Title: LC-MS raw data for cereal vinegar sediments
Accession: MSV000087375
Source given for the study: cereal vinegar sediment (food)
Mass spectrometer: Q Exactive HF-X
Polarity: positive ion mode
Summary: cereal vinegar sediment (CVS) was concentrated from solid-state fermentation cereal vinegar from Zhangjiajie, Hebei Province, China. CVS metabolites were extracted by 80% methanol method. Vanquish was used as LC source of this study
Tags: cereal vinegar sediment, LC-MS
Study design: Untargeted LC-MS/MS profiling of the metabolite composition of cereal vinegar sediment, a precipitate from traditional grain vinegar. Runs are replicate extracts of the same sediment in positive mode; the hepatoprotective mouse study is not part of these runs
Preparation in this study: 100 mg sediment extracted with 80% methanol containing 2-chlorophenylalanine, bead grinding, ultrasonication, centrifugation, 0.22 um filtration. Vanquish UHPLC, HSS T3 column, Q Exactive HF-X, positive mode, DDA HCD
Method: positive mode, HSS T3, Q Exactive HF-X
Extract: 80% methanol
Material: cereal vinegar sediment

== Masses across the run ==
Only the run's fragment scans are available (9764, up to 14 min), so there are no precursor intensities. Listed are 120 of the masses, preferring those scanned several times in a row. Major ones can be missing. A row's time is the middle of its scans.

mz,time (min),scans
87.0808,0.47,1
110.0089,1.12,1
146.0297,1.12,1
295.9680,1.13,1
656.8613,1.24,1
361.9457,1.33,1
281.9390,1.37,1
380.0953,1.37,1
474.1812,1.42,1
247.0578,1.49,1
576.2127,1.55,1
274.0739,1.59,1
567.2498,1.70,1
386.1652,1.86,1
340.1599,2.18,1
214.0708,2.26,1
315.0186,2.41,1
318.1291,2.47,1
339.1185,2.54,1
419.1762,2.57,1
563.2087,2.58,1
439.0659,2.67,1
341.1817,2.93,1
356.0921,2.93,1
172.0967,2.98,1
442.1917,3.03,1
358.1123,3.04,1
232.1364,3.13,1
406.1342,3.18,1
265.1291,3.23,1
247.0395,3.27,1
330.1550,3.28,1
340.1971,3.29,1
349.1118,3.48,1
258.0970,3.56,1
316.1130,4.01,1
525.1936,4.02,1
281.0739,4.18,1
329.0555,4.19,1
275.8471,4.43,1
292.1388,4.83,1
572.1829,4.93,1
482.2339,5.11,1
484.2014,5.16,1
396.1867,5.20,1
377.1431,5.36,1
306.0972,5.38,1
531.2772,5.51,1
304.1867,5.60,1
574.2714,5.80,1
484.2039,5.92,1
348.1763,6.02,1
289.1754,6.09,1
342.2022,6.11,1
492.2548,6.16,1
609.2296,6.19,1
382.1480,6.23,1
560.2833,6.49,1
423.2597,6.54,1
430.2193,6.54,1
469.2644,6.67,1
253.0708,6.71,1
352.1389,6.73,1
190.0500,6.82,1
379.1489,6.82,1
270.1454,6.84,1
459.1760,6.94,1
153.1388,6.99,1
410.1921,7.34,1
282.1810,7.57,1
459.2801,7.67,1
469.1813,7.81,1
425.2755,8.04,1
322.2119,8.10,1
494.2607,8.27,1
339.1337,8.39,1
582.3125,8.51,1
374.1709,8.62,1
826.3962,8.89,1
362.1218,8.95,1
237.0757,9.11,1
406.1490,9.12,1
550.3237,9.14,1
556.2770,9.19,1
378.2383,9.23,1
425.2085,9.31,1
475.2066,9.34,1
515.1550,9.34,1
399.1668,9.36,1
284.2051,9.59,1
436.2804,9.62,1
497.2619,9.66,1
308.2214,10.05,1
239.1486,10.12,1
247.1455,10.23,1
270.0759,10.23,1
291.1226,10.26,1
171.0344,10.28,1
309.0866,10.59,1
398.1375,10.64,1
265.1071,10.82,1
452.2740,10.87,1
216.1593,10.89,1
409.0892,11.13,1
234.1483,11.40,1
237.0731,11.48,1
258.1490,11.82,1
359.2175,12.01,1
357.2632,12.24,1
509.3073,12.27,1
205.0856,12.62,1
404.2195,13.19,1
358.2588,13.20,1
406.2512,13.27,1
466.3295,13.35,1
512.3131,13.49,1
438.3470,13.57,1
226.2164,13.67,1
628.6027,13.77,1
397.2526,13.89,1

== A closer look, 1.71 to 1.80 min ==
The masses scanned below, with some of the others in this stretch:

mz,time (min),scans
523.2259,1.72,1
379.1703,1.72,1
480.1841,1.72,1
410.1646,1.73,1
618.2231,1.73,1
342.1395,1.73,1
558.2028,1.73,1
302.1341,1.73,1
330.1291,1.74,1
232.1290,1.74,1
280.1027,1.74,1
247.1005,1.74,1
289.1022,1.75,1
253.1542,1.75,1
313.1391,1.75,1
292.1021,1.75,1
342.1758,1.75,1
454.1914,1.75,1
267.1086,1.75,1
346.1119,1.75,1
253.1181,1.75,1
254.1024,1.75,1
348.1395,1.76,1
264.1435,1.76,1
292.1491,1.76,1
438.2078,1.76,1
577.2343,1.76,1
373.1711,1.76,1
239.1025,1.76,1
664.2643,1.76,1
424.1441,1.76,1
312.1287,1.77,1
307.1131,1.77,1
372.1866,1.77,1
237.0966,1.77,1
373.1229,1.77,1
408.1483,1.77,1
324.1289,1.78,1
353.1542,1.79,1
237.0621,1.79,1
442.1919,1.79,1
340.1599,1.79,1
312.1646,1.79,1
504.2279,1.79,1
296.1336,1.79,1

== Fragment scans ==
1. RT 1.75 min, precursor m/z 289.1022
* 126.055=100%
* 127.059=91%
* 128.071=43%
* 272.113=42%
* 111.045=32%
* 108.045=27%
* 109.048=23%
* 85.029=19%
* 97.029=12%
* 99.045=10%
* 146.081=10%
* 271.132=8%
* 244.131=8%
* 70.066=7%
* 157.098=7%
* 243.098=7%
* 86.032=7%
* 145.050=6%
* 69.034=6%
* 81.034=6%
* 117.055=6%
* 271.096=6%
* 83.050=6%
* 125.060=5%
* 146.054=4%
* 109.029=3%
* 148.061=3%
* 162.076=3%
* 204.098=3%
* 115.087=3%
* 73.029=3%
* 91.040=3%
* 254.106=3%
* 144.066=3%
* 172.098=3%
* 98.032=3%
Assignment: Tentative composition C11H17N2O7+. Another ion of the same compound would help confirm this. (p = 0.55).
Peak formulas, by exact mass:
- m/z 243.098 C10H15N2O5+ loss of CH2O2
- m/z 157.098 C7H13N2O2+
- m/z 146.081 C6H12NO3+
- m/z 145.050 C6H9O4+
- m/z 128.071 C6H10NO2+
- m/z 126.055 C6H8NO2+
- m/z 125.060 C7H9O2+
- m/z 117.055 C5H9O3+
- m/z 111.045 C6H7O2+
- m/z 108.045 C6H6NO+
- m/z 99.045 C5H7O2+
- m/z 97.029 C5H5O2+
- m/z 85.029 C4H5O2+
- m/z 83.050 C5H7O+
- m/z 81.034 C5H5O+
- m/z 70.066 C4H8N+
- m/z 69.034 C4H5O+

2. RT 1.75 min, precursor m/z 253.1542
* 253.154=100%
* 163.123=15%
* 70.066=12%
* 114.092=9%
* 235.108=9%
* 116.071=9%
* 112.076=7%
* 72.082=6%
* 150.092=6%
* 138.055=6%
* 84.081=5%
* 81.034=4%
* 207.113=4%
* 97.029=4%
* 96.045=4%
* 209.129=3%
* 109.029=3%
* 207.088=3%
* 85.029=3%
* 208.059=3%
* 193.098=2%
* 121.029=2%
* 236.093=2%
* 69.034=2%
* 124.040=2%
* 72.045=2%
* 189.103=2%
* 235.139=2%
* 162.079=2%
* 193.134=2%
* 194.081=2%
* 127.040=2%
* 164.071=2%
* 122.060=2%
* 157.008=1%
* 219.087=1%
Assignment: Tentative formulas, best first: C13H21N2O3+ 0.49. Neutral losses: C2H6O to 207.113, C3H9N to 194.081, C2H4O2 to 193.134. Fragments with one fitting formula: 163.123 C10H15N2+, 150.092 C9H12NO+, 138.055 C7H8NO2+, 127.040 C6H7O3+, 124.040 C6H6NO2+, 122.060 C7H8NO+, 116.071 C5H10NO2+, 114.092 C6H12NO+, 112.076 C6H10NO+, 109.029 C6H5O2+, 97.029 C5H5O2+, 96.045 C5H6NO+, 85.029 C4H5O2+, 84.081 C5H10N+, 81.034 C5H5O+, 72.082 C4H10N+, 72.045 C3H6NO+, 70.066 C4H8N+, 69.034 C4H5O+.

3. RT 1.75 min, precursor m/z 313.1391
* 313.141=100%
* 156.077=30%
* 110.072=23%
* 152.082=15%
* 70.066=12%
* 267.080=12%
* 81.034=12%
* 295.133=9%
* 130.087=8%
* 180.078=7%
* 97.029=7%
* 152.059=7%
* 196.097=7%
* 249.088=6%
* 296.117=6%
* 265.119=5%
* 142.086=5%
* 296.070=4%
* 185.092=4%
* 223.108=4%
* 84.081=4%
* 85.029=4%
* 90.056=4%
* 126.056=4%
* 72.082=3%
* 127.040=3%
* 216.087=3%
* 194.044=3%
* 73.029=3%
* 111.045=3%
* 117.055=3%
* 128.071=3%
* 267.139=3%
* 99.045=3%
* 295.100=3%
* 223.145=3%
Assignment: Fragments with one fitting formula: 156.077 C6H10N3O2+, 152.082 C7H10N3O+, 130.087 C6H12NO2+, 128.071 C6H10NO2+, 127.040 C6H7O3+, 126.056 C6H8NO2+, 117.055 C5H9O3+, 111.045 C6H7O2+, 110.072 C5H8N3+, 99.045 C5H7O2+, 97.029 C5H5O2+, 90.056 C3H8NO2+, 85.029 C4H5O2+, 84.081 C5H10N+, 81.034 C5H5O+, 73.029 C3H5O2+, 72.082 C4H10N+, 70.066 C4H8N+.

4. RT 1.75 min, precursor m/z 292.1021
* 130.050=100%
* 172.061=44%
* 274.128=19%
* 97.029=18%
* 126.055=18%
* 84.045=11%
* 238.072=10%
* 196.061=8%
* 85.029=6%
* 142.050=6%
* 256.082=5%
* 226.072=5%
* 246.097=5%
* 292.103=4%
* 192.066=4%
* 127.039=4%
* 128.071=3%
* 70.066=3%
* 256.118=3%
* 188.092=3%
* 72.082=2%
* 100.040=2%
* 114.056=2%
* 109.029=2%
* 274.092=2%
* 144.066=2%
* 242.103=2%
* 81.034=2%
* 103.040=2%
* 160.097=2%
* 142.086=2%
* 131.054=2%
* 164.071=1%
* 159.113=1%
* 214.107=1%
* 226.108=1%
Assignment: Composition C11H18NO8+; not identified further. (p = 0.96).
Peak formulas, by exact mass:
- m/z 292.103 C11H18NO8+ (precursor)
- m/z 246.097 C10H16NO6+ loss of CH2O2
- m/z 238.072 C11H12NO5+ loss of 3 H2O
- m/z 226.072 C10H12NO5+
- m/z 196.061 C9H10NO4+
- m/z 172.061 C7H10NO4+
- m/z 142.050 C6H8NO3+
- m/z 130.050 C5H8NO3+
- m/z 126.055 C6H8NO2+
- m/z 97.029 C5H5O2+
- m/z 85.029 C4H5O2+
- m/z 84.045 C4H6NO+

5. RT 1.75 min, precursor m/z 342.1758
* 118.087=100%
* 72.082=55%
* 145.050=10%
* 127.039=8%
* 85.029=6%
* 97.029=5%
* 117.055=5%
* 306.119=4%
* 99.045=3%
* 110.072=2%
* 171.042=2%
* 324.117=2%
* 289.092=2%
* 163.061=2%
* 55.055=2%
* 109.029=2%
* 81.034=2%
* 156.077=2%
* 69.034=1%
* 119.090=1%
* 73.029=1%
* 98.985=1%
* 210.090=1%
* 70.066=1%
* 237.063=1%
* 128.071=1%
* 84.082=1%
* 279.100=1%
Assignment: Tentative composition C13H28NO9+. This spectrum alone may not be enough to confirm it. (p = 0.55).
Peak formulas, by exact mass:
- m/z 145.050 C6H9O4+
- m/z 127.039 C6H7O3+
- m/z 117.055 C5H9O3+
- m/z 97.029 C5H5O2+
- m/z 85.029 C4H5O2+

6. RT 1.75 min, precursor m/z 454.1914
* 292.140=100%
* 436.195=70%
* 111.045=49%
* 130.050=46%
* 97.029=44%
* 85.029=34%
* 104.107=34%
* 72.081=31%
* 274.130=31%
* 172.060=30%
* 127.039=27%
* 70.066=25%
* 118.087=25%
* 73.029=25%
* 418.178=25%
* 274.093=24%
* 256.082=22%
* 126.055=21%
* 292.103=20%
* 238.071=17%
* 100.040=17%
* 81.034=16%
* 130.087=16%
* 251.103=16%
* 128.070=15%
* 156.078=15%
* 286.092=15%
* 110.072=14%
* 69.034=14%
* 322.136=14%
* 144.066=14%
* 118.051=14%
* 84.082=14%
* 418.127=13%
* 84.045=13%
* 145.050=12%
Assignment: Tentative composition C18H32NO12+. (p = 0.85).
Peak formulas, by exact mass:
- m/z 292.140 C12H22NO7+
- m/z 274.130 C12H20NO6+
- m/z 274.093 C11H16NO7+
- m/z 238.071 C11H12NO5+
- m/z 172.060 C7H10NO4+
- m/z 145.050 C6H9O4+
- m/z 144.066 C6H10NO3+
- m/z 130.087 C6H12NO2+
- m/z 130.050 C5H8NO3+
- m/z 128.070 C6H10NO2+
- m/z 127.039 C6H7O3+
- m/z 126.055 C6H8NO2+
- m/z 118.087 C5H12NO2+
- m/z 118.051 C4H8NO3+
- m/z 111.045 C6H7O2+
- m/z 104.107 C5H14NO+
- m/z 100.040 C4H6NO2+
- m/z 97.029 C5H5O2+
- m/z 85.029 C4H5O2+
- m/z 84.082 C5H10N+
- m/z 84.045 C4H6NO+
- m/z 81.034 C5H5O+
- m/z 73.029 C3H5O2+
- m/z 72.081 C4H10N+
- m/z 70.066 C4H8N+
- m/z 69.034 C4H5O+
Chance of each structure for C18H31NO12 [M+H]+:
- O=C(O)C(CC1CC1)NCC1(O)OCC(O)C(OC2OC(CO)C(O)C(O)C2O)C1O: 38%
- O=C(O)C(CC1CC1)NC1OC(CO)C(OC2OC(CO)C(O)C(O)C2O)C(O)C1O: 8%
- CC(=O)NC1C(OC2C(C(=O)O)OC(O)C(O)C2O)OC(CO)C(O)C1OC(C)(C)C: 6%
- not listed: 48%

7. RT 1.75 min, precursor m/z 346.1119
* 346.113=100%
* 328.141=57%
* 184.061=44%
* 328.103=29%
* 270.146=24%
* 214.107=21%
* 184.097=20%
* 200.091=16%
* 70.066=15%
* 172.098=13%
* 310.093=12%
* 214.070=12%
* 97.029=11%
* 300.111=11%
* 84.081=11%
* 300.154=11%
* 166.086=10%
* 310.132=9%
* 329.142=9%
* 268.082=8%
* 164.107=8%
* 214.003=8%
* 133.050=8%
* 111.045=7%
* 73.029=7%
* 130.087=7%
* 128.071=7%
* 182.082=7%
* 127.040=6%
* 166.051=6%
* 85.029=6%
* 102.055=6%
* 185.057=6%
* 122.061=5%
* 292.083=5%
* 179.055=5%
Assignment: Neutral losses: H2O to 328.103, 2 H2O to 310.093, C5H8O4 to 214.070, C6H10O5 to 184.061. Fragments with one fitting formula: 172.098 C8H14NO3+, 164.107 C10H14NO+, 130.087 C6H12NO2+, 128.071 C6H10NO2+, 127.040 C6H7O3+, 122.061 C7H8NO+, 111.045 C6H7O2+, 102.055 C4H8NO2+, 97.029 C5H5O2+, 85.029 C4H5O2+, 84.081 C5H10N+, 73.029 C3H5O2+, 70.066 C4H8N+.

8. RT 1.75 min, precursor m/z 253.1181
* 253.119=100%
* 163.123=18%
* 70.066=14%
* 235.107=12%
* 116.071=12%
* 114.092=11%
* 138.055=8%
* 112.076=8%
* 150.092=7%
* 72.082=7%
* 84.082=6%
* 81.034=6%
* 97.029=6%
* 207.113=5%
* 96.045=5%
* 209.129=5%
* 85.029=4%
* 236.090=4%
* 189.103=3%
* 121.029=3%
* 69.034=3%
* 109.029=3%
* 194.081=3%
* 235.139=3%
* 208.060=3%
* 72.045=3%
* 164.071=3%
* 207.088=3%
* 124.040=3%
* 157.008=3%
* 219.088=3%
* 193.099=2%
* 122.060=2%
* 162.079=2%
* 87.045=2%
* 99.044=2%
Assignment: Neutral losses: CO2 to 209.129, CH2O2 to 207.113, C2H4O2 to 193.099, CH2O2 + H2O to 189.103. Fragments with one fitting formula: 163.123 C10H15N2+, 150.092 C9H12NO+, 138.055 C7H8NO2+, 124.040 C6H6NO2+, 122.060 C7H8NO+, 116.071 C5H10NO2+, 114.092 C6H12NO+, 112.076 C6H10NO+, 109.029 C6H5O2+, 99.044 C5H7O2+, 97.029 C5H5O2+, 96.045 C5H6NO+, 87.045 C4H7O2+, 85.029 C4H5O2+, 84.082 C5H10N+, 81.034 C5H5O+, 72.082 C4H10N+, 72.045 C3H6NO+, 70.066 C4H8N+, 69.034 C4H5O+.

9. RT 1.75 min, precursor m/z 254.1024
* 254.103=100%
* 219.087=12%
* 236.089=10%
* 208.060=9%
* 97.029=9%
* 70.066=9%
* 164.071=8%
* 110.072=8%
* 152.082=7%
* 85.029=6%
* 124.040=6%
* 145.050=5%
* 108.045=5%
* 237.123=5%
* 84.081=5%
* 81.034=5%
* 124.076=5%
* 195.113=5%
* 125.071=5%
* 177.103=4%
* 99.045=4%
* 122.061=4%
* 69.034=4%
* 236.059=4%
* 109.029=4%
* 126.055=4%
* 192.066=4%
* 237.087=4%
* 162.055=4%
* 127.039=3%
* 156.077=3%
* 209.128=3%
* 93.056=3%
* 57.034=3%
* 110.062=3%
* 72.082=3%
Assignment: Tentative composition C12H16NO5+. (p = 0.84).
Peak formulas, by exact mass:
- m/z 254.103 C12H16NO5+ (precursor)
- m/z 192.066 C10H10NO3+ loss of C2H6O2
- m/z 164.071 C9H10NO2+ loss of C3H6O3
- m/z 145.050 C6H9O4+
- m/z 127.039 C6H7O3+
- m/z 126.055 C6H8NO2+
- m/z 124.076 C7H10NO+
- m/z 124.040 C6H6NO2+
- m/z 122.061 C7H8NO+
- m/z 109.029 C6H5O2+
- m/z 108.045 C6H6NO+
- m/z 99.045 C5H7O2+
- m/z 97.029 C5H5O2+
- m/z 93.056 C3H9O3+
- m/z 85.029 C4H5O2+
- m/z 84.081 C5H10N+
- m/z 81.034 C5H5O+
- m/z 72.082 C4H10N+
- m/z 70.066 C4H8N+
- m/z 69.034 C4H5O+
- m/z 57.034 C3H5O+

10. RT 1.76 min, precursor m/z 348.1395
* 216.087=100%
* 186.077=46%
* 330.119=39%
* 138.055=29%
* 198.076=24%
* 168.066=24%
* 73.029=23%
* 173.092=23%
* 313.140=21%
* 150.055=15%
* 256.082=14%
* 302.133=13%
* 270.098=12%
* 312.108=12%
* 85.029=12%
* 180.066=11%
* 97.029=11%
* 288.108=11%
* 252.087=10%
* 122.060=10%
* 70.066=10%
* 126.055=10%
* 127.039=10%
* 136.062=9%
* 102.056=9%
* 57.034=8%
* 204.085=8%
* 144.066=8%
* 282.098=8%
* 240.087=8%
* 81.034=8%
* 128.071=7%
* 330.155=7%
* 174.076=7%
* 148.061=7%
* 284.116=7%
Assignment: Tentative composition C13H22N3O8+. (p = 0.69).
Peak formulas, by exact mass:
- m/z 288.108 C12H18NO7+ loss of CH4N2O
- m/z 270.098 C12H16NO6+ loss of CH6N2O2
- m/z 256.082 C11H14NO6+ loss of C2H8N2O2
- m/z 252.087 C12H14NO5+
- m/z 240.087 C11H14NO5+
- m/z 216.087 C9H14NO5+
- m/z 198.076 C9H12NO4+
- m/z 186.077 C8H12NO4+
- m/z 180.066 C9H10NO3+
- m/z 174.076 C7H12NO4+
- m/z 173.092 C7H13N2O3+
- m/z 168.066 C8H10NO3+
- m/z 150.055 C8H8NO2+
- m/z 148.061 C5H10NO4+
- m/z 144.066 C6H10NO3+
- m/z 138.055 C7H8NO2+
- m/z 136.062 C4H10NO4+
- m/z 128.071 C6H10NO2+
- m/z 127.039 C6H7O3+
- m/z 126.055 C6H8NO2+
- m/z 122.060 C7H8NO+
- m/z 102.056 C4H8NO2+
- m/z 97.029 C5H5O2+
- m/z 85.029 C4H5O2+
- m/z 81.034 C5H5O+
- m/z 73.029 C3H5O2+
- m/z 70.066 C4H8N+
- m/z 57.034 C3H5O+

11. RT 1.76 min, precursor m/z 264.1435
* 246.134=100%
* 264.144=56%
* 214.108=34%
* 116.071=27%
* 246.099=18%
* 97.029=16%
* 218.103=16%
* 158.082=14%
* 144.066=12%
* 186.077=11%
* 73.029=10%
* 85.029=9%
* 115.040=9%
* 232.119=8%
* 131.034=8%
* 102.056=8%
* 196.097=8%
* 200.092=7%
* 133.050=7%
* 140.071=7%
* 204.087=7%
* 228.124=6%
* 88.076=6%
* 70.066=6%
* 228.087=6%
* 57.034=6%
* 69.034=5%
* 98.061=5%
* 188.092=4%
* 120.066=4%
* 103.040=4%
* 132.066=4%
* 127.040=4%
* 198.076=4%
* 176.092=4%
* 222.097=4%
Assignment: Composition C11H22NO6+; not identified further. (p = 0.99).
Peak formulas, by exact mass:
- m/z 264.144 C11H22NO6+ (precursor)
- m/z 246.134 C11H20NO5+ loss of H2O
- m/z 232.119 C10H18NO5+ loss of CH4O
- m/z 228.124 C11H18NO4+ loss of 2 H2O
- m/z 218.103 C9H16NO5+ loss of C2H6O
- m/z 214.108 C10H16NO4+
- m/z 204.087 C8H14NO5+ loss of C3H8O
- m/z 200.092 C9H14NO4+
- m/z 196.097 C10H14NO3+
- m/z 188.092 C8H14NO4+ loss of C3H8O2
- m/z 186.077 C8H12NO4+
- m/z 158.082 C7H12NO3+
- m/z 144.066 C6H10NO3+
- m/z 140.071 C7H10NO2+
- m/z 133.050 C5H9O4+
- m/z 131.034 C5H7O4+
- m/z 120.066 C4H10NO3+
- m/z 116.071 C5H10NO2+
- m/z 115.040 C5H7O3+
- m/z 103.040 C4H7O3+
- m/z 102.056 C4H8NO2+
- m/z 98.061 C5H8NO+
- m/z 97.029 C5H5O2+
- m/z 88.076 C4H10NO+
- m/z 85.029 C4H5O2+
- m/z 73.029 C3H5O2+
- m/z 70.066 C4H8N+
- m/z 69.034 C4H5O+
- m/z 57.034 C3H5O+

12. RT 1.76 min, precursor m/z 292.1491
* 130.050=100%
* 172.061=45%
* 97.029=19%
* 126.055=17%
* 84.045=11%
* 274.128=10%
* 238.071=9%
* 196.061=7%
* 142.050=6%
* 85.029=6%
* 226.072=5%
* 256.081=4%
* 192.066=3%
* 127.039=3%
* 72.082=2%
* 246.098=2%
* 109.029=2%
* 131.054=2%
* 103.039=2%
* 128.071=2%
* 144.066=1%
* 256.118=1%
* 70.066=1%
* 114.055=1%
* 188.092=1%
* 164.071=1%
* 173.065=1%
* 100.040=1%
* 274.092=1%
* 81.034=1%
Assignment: Fragments with one fitting formula: 142.050 C6H8NO3+, 130.050 C5H8NO3+, 126.055 C6H8NO2+, 97.029 C5H5O2+, 85.029 C4H5O2+, 84.045 C4H6NO+.

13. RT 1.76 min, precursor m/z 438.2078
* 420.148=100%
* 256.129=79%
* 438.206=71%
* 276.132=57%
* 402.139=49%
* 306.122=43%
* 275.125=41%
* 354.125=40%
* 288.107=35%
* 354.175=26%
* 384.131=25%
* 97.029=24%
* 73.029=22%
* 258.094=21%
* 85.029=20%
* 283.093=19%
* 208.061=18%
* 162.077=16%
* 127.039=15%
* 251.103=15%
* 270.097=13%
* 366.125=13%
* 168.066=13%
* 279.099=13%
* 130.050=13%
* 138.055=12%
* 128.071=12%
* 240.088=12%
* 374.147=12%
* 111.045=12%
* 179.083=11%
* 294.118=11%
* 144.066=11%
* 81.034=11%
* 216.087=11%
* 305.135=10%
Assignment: Fragments with one fitting formula: 168.066 C8H10NO3+, 144.066 C6H10NO3+, 138.055 C7H8NO2+, 130.050 C5H8NO3+, 128.071 C6H10NO2+, 127.039 C6H7O3+, 111.045 C6H7O2+, 97.029 C5H5O2+, 85.029 C4H5O2+, 81.034 C5H5O+, 73.029 C3H5O2+.

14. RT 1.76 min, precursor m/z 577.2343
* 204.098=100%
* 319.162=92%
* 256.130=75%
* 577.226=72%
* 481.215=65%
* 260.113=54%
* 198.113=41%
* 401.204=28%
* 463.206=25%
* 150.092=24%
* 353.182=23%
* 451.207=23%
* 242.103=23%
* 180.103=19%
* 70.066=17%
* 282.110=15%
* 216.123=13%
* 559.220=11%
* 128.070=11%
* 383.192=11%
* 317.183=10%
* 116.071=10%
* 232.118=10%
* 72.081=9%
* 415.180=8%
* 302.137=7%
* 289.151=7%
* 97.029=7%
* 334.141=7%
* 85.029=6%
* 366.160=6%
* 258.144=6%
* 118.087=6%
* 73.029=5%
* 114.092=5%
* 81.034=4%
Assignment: Tentative formulas, best first: C23H37N4O13+ 0.13. Neutral losses: C6H8O6 to 401.204. Fragments with one fitting formula: 150.092 C9H12NO+, 118.087 C5H12NO2+, 116.071 C5H10NO2+, 97.029 C5H5O2+, 85.029 C4H5O2+, 72.081 C4H10N+, 70.066 C4H8N+.

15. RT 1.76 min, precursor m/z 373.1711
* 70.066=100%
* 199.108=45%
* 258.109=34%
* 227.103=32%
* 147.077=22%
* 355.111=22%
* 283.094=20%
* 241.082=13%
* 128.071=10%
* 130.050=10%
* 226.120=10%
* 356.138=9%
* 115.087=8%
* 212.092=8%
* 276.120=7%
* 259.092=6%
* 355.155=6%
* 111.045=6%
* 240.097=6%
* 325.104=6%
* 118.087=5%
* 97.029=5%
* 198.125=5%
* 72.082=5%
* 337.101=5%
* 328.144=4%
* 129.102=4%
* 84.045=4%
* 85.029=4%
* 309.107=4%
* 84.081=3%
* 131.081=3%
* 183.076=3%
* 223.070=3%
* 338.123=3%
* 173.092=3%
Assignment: C15H25N4O7+; most likely C15H24N4O7 as [M+H]+. No structure assigned. (p = 1.00).
Peak formulas, by exact mass:
- m/z 283.094 C12H15N2O6+ loss of C3H10N2O
- m/z 276.120 C10H18N3O6+ loss of C5H7NO
- m/z 258.109 C10H16N3O5+
- m/z 227.103 C10H15N2O4+
- m/z 226.120 C10H16N3O3+
- m/z 199.108 C9H15N2O3+
- m/z 198.125 C9H16N3O2+
- m/z 147.077 C5H11N2O3+
- m/z 130.050 C5H8NO3+
- m/z 128.071 C6H10NO2+
- m/z 118.087 C5H12NO2+
- m/z 115.087 C5H11N2O+
- m/z 111.045 C6H7O2+
- m/z 97.029 C5H5O2+
- m/z 84.045 C4H6NO+
- m/z 72.082 C4H10N+
- m/z 70.066 C4H8N+

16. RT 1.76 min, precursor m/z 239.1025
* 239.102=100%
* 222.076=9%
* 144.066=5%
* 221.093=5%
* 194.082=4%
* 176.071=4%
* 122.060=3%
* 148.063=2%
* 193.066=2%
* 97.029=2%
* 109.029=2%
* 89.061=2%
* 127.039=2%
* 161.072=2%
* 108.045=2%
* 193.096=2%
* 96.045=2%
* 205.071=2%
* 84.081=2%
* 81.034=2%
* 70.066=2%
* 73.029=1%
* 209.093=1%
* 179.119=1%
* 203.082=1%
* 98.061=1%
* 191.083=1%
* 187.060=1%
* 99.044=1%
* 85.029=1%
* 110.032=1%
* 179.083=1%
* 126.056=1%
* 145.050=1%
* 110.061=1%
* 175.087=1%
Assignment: Tentative formulas, best first: C11H15N2O4+ 0.97. If right, neutral C11H14N2O4, [M+H]+. Assuming C11H15N2O4+: peaks explained: 222.076 C11H12NO4+, 221.093 C11H13N2O3+, 209.093 C10H13N2O3+, 203.082 C11H11N2O2+, 194.082 C10H12NO3+, 191.083 C10H11N2O2+, 179.083 C9H11N2O2+, 176.071 C10H10NO2+, 175.087 C10H11N2O+, 161.072 C9H9N2O+, 145.050 C6H9O4+, 144.066 C6H10NO3+, 127.039 C6H7O3+, 126.056 C6H8NO2+, 122.060 C7H8NO+, 110.061 C6H8NO+, 109.029 C6H5O2+, 108.045 C6H6NO+, 99.044 C5H7O2+, 98.061 C5H8NO+, 97.029 C5H5O2+, 96.045 C5H6NO+, 89.061 C4H9O2+, 85.029 C4H5O2+, 84.081 C5H10N+, 81.034 C5H5O+, 73.029 C3H5O2+, 70.066 C4H8N+. Neutral losses: NH3 to 222.076, H2O to 221.093, CH2O to 209.093, CH3NO to 194.082.

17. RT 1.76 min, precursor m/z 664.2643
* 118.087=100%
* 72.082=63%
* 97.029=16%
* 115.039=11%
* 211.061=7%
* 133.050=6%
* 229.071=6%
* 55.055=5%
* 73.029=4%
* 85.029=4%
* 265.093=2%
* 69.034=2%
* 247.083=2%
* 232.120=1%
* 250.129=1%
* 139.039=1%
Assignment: Tentative formulas, best first: C25H46NO19+ 0.57. Assuming C25H46NO19+: assigned product ions: 229.071 C10H13O6+, 211.061 C10H11O5+, 133.050 C5H9O4+, 118.087 C5H12NO2+, 115.039 C5H7O3+, 97.029 C5H5O2+, 72.082 C4H10N+, 55.055 C4H7+.

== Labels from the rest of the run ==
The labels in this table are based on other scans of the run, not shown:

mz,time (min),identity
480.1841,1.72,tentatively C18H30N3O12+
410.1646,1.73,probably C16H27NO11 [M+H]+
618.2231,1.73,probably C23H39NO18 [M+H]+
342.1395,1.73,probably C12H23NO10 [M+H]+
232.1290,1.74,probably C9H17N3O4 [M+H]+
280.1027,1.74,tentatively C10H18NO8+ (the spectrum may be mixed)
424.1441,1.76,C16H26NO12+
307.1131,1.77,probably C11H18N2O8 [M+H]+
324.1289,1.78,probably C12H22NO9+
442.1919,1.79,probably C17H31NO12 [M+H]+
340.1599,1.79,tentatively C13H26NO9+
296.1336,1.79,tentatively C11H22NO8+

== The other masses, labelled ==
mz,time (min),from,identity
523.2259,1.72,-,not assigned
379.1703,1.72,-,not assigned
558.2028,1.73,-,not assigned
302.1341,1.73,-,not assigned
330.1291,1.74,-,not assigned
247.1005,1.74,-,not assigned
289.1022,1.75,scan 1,tentatively C11H17N2O7+
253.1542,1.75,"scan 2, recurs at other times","not assigned (perhaps background, or a peak's tail)"
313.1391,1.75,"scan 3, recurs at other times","not assigned (perhaps background, or a peak's tail)"
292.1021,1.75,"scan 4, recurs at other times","C11H18NO8+ (perhaps background, or a peak's tail)"
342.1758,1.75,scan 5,tentatively C13H28NO9+
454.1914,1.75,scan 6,tentatively C18H32NO12+
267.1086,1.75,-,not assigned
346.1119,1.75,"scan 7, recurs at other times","not assigned (perhaps background, or a peak's tail)"
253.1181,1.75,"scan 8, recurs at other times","not assigned (perhaps background, or a peak's tail)"
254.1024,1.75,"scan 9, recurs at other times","tentatively C12H16NO5+ (perhaps background, or a peak's tail)"
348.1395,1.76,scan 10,tentatively C13H22N3O8+
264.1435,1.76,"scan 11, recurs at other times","C11H22NO6+ (perhaps background, or a peak's tail)"
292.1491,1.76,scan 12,not assigned
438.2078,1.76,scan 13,not assigned
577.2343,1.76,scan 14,not assigned
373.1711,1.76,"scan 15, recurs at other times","probably C15H24N4O7 [M+H]+ (perhaps background, or a peak's tail)"
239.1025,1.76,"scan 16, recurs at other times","not assigned (perhaps background, or a peak's tail)"
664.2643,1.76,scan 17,not assigned
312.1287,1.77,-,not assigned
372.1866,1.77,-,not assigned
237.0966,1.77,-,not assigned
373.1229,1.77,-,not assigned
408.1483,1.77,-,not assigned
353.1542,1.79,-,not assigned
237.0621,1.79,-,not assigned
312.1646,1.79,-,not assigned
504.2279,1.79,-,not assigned